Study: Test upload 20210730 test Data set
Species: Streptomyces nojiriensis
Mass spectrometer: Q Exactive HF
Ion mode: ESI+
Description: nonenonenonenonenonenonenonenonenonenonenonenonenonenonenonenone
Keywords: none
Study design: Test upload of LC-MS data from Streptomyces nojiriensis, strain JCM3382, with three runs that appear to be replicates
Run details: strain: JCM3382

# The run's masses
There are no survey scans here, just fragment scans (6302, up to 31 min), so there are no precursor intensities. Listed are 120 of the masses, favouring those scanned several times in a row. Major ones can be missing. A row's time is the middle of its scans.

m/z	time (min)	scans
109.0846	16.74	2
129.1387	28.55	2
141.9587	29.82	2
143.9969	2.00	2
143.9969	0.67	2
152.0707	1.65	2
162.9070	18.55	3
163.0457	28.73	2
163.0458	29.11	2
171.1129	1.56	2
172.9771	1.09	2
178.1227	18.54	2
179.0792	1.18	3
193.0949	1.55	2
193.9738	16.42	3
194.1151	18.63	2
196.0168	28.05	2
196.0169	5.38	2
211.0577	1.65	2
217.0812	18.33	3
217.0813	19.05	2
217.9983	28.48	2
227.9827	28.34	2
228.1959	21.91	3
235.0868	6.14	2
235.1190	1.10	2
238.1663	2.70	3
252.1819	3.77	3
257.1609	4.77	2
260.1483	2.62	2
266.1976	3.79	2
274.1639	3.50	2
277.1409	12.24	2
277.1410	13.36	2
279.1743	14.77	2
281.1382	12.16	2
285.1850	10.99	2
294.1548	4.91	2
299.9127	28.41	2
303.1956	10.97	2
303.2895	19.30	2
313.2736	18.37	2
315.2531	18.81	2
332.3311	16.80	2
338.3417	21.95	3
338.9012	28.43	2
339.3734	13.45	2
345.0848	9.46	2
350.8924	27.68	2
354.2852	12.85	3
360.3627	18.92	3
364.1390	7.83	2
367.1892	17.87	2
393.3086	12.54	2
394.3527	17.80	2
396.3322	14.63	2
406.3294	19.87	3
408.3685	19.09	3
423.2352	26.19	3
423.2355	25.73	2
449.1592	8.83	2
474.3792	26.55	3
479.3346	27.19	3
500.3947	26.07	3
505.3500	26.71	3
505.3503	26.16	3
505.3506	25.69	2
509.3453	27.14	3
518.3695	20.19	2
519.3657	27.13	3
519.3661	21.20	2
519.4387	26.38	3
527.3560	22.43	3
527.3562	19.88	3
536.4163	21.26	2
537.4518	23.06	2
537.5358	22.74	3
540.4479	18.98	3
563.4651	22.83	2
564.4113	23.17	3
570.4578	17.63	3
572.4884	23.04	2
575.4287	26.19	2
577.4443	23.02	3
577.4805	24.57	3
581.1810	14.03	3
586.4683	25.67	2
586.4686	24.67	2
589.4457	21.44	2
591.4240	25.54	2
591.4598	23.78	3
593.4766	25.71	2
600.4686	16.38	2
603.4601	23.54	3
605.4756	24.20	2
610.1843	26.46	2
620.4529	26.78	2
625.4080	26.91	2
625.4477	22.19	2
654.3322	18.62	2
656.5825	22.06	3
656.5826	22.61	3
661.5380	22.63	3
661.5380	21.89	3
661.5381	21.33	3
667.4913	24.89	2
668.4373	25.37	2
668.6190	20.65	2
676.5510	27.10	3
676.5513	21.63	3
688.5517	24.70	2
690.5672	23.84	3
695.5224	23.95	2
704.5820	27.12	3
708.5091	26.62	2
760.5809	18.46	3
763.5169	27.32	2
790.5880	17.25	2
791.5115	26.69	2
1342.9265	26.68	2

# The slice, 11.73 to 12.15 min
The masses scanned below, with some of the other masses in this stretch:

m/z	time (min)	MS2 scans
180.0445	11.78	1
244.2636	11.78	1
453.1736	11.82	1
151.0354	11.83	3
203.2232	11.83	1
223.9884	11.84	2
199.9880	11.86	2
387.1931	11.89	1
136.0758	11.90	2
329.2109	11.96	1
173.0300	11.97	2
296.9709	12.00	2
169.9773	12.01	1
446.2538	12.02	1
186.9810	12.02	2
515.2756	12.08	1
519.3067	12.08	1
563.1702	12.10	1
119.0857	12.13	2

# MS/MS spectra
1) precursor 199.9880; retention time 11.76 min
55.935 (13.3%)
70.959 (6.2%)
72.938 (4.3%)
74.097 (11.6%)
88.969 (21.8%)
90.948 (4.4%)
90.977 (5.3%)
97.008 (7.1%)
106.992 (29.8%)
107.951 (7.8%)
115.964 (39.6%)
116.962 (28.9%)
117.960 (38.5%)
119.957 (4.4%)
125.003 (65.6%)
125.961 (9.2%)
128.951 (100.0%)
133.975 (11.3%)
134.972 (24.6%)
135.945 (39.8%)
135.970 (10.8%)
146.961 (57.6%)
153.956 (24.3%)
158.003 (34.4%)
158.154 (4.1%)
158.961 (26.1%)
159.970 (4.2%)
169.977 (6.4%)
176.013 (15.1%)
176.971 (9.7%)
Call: Likely iron adduct ion: FeC5H8N2O3+.

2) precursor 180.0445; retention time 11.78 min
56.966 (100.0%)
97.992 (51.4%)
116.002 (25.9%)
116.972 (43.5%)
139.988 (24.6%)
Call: Likely calcium adduct ion: CaC6H10N3O+.

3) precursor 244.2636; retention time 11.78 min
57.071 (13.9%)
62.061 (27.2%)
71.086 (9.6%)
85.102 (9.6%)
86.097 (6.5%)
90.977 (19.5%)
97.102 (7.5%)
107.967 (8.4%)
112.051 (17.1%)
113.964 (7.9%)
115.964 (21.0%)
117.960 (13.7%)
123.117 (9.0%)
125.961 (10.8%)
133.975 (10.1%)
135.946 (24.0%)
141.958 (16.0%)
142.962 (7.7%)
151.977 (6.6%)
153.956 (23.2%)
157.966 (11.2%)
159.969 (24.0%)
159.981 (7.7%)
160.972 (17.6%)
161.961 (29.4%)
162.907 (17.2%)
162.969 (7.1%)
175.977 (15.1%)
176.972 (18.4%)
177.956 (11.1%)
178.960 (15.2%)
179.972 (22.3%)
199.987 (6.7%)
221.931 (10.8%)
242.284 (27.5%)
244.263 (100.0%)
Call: Ion formula probably C15H34NO+. Much of the strong signal is not assigned to this ion.

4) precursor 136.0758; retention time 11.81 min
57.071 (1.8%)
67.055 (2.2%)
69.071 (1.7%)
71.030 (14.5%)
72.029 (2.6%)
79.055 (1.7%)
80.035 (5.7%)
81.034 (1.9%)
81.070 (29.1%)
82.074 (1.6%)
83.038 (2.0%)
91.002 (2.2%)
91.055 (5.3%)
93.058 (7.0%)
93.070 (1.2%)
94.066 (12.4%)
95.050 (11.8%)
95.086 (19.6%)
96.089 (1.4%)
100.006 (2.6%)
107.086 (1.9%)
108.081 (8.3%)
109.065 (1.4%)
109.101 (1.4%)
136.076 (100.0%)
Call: Composition C8H10NO+; not identified further.
Peaks:
- 136.076: C8H10NO+ (precursor)
- 109.065: C7H9O+ loss of HCN
- 108.081: C7H10N+ loss of CO
- 95.050: C6H7O+ loss of C2H3N
- 94.066: C6H8N+ loss of C2H2O
- 93.070: C7H9+ loss of HNCO
- 93.058: C6H7N+•
- 91.055: C7H7+ loss of CH3NO
- 81.070: C6H9+ loss of C2HNO
- 81.034: C5H5O+ loss of C3H5N
- 79.055: C6H7+ loss of C2H3NO
- 69.071: C5H9+ loss of C3HNO
- 67.055: C5H7+ loss of C3H3NO

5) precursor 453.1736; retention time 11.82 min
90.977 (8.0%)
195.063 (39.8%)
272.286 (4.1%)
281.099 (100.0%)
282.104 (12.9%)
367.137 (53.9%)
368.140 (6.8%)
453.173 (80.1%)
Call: [M+Na]+ of C20H30O10; best candidate, uncertain: CC1CC(=O)OC(C)CC(=O)OC(C)CC(=O)OC(C)CC(=O)OC(C)CC(=O)O1. Class: Carboxylic acids and derivatives.
Peaks:
- 453.173: C20H30NaO10+ (precursor)
- 367.137: C16H24NaO8+ loss of C4H6O2
- 281.099: C12H18NaO6+
- 195.063: C8H12NaO4+
Structure candidates for C20H30O10 [M+Na]+, most likely first:
- CC1CC(=O)OC(C)CC(=O)OC(C)CC(=O)OC(C)CC(=O)OC(C)CC(=O)O1 0.51
- CCC1OC(=O)C(CC)OC(=O)C(CC)OC(=O)C(CC)OC(=O)C(CC)OC1=O 0.04
- other 0.45

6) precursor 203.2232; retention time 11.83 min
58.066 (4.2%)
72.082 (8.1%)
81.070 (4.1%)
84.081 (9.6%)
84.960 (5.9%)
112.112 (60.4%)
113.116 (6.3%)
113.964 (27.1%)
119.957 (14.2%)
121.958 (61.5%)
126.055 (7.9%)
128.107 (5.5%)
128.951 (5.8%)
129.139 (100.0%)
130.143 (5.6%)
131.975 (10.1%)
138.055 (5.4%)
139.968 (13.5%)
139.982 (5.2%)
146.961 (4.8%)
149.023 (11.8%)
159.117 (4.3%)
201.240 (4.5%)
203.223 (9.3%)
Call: Likely Spermine, NCCCNCCCCNCCCN (C10H26N4, [M+H]+). Much of the strong signal is not assigned to this ion.

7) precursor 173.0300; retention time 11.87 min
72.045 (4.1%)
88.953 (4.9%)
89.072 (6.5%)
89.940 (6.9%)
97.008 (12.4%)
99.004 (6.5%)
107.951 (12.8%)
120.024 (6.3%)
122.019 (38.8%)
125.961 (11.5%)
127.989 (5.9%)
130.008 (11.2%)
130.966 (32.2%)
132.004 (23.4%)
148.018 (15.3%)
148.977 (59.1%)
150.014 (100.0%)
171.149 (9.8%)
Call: Formula: undetermined. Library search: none.

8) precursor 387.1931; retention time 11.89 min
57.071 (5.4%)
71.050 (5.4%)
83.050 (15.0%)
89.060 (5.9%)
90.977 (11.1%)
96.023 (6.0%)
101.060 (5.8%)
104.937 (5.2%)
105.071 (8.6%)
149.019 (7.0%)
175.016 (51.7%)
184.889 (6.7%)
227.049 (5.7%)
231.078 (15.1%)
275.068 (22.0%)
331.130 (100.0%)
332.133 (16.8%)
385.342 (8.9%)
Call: Precursor loses C4H8 to 331.130. Small ions: 105.071 C8H9+, 101.060 C5H9O2+, 89.060 C4H9O2+. Ranked ion formulas (unconfirmed): C19H32O6P+, score 0.32. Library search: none.

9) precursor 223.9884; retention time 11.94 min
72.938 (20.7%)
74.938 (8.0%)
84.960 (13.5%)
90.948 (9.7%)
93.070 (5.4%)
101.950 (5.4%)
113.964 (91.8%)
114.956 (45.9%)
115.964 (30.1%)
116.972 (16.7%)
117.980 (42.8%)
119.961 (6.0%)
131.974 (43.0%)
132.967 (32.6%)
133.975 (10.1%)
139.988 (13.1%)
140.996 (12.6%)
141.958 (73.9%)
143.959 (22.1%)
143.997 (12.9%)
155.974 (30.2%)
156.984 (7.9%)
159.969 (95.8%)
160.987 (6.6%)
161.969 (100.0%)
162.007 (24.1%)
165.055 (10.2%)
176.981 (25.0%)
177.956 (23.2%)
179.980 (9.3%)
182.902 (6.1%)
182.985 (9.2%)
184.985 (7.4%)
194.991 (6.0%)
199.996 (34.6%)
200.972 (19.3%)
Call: Likely inorganic or metal-containing ion.

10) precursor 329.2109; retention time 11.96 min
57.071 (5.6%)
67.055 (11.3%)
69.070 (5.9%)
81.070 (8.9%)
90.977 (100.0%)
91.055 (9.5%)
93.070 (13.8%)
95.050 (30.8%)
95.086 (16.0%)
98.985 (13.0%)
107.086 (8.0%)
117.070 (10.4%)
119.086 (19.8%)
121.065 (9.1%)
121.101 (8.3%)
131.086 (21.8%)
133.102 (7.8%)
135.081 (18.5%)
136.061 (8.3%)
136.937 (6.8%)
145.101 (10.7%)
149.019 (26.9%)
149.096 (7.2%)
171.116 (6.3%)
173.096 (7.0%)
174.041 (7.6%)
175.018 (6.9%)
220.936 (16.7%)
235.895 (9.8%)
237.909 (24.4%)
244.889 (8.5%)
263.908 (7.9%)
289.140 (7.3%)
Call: Ion formula probably C21H29O3+. Much of the strong signal is not assigned to this ion.

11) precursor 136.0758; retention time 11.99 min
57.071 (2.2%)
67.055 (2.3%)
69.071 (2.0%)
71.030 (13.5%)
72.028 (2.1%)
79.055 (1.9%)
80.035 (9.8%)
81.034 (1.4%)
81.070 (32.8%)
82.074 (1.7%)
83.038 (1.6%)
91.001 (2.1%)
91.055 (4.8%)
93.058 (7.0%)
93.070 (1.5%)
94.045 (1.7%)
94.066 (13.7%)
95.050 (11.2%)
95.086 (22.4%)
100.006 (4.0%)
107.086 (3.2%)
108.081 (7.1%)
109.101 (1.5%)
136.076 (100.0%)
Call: Composition C8H10NO+; not identified further.
Peaks:
- 136.076: C8H10NO+ (precursor)
- 108.081: C7H10N+ loss of CO
- 95.050: C6H7O+ loss of C2H3N
- 94.066: C6H8N+ loss of C2H2O
- 93.070: C7H9+ loss of HNCO
- 93.058: C6H7N+•
- 91.055: C7H7+ loss of CH3NO
- 81.070: C6H9+ loss of C2HNO
- 81.034: C5H5O+ loss of C3H5N
- 79.055: C6H7+ loss of C2H3NO
- 69.071: C5H9+ loss of C3HNO
- 67.055: C5H7+ loss of C3H3NO

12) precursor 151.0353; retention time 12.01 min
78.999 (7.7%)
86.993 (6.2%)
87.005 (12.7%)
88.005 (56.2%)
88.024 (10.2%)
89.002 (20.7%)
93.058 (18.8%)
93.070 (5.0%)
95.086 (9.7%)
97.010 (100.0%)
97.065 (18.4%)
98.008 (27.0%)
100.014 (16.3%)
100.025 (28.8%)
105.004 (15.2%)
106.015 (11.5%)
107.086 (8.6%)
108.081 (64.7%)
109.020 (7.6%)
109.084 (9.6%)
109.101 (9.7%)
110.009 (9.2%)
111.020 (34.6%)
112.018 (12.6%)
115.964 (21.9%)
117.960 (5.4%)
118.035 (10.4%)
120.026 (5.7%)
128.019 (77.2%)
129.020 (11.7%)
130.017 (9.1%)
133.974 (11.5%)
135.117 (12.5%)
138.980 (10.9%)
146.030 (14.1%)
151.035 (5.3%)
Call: Precursor loses CH3NO to 106.015. Formula: undetermined. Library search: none.

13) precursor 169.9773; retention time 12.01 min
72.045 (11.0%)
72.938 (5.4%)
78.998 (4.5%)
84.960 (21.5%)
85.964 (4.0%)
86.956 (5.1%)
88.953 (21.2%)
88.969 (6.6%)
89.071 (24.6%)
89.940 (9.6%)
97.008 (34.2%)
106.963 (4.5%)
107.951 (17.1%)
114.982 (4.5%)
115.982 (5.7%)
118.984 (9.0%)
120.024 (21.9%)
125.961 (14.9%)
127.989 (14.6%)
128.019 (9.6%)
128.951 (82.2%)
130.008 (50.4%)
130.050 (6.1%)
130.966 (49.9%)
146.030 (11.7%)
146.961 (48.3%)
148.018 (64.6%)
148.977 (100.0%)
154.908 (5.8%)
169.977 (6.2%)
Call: Likely iron adduct ion: FeC4H6N2O2+.

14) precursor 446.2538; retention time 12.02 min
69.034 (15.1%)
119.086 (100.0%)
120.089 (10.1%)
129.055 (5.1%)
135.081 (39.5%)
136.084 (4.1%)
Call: Likely formula C25H32O6 ([M+NH4]+, ion C25H36NO6+).
Peaks:
- 135.081: C9H11O+
- 129.055: C6H9O3+
- 119.086: C9H11+
- 69.034: C4H5O+
Structure candidates for C25H32O6 [M+NH4]+, most likely first:
- Cc1ccc(C2OC(C(O)CO)C3OC(c4ccc(C)c(C)c4)OC(C)C3O2)cc1C 0.13
- Cc1ccc(C2OC3COC(c4ccc(C(C)C)cc4)OC3C(C(O)CO)O2)cc1C 0.09
- Cc1ccc(C2OCC3OC(c4ccc(C(C)C)cc4)OC(C(O)CO)C3O2)cc1C 0.05
- other 0.73

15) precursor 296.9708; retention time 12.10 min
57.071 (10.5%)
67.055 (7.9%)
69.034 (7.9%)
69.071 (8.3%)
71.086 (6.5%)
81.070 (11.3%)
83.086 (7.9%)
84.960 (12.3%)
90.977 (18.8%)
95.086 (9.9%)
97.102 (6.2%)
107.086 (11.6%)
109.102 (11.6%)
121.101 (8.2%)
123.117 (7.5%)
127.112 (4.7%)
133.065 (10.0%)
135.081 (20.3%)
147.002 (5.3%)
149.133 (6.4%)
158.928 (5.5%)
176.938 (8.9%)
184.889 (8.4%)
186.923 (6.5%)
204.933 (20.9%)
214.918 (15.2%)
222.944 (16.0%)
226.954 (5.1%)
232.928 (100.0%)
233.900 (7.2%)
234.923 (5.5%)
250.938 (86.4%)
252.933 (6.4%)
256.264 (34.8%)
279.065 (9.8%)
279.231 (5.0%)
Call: Small ions: 95.086 C7H11+, 83.086 C6H11+, 81.070 C6H9+, 71.086 C5H11+. Formula: undetermined. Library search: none.

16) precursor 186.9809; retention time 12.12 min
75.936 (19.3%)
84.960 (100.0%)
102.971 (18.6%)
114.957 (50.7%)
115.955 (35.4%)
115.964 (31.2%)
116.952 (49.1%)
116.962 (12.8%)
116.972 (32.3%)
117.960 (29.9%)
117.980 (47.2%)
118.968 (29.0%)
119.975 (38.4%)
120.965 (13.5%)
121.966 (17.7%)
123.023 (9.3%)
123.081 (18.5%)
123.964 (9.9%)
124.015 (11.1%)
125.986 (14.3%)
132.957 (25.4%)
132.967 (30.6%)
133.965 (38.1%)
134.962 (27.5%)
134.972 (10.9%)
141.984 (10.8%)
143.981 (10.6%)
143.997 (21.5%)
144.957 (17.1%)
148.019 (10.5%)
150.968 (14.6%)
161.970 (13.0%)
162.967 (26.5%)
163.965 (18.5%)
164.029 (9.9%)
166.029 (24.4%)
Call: Likely inorganic or metal-containing ion.

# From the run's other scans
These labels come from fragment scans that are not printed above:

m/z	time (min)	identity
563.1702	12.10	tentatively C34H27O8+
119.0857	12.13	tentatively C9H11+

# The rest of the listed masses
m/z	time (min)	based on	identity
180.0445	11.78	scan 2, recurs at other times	probably a calcium adduct ion (perhaps background, or a peak's tail)
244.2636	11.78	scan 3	tentatively C15H34NO+ (the spectrum may be mixed)
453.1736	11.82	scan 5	tentatively CC1CC(=O)OC(C)CC(=O)OC(C)CC(=O)OC(C)CC(=O)OC(C)CC(=O)O1, C20H30O10 [M+Na]+, usually a lab contaminant
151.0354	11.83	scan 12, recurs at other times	not assigned (perhaps background, or a peak's tail)
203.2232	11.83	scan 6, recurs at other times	likely Spermine, C10H26N4 [M+H]+ (the spectrum may be mixed) (perhaps background, or a peak's tail)
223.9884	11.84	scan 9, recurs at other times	probably an inorganic or metal-containing ion (perhaps background, or a peak's tail)
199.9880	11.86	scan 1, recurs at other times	probably an iron adduct ion (perhaps background, or a peak's tail)
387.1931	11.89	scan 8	not assigned
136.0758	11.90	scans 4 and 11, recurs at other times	C8H10NO+ (perhaps background, or a peak's tail)
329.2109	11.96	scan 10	tentatively C21H29O3+ (the spectrum may be mixed)
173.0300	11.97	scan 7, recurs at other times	not assigned (perhaps background, or a peak's tail)
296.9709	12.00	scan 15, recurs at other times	not assigned (perhaps background, or a peak's tail)
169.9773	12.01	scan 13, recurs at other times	probably an iron adduct ion (perhaps background, or a peak's tail)
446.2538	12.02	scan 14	probably C25H32O6 [M+NH4]+
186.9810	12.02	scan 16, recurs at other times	probably an inorganic or metal-containing ion (perhaps background, or a peak's tail)
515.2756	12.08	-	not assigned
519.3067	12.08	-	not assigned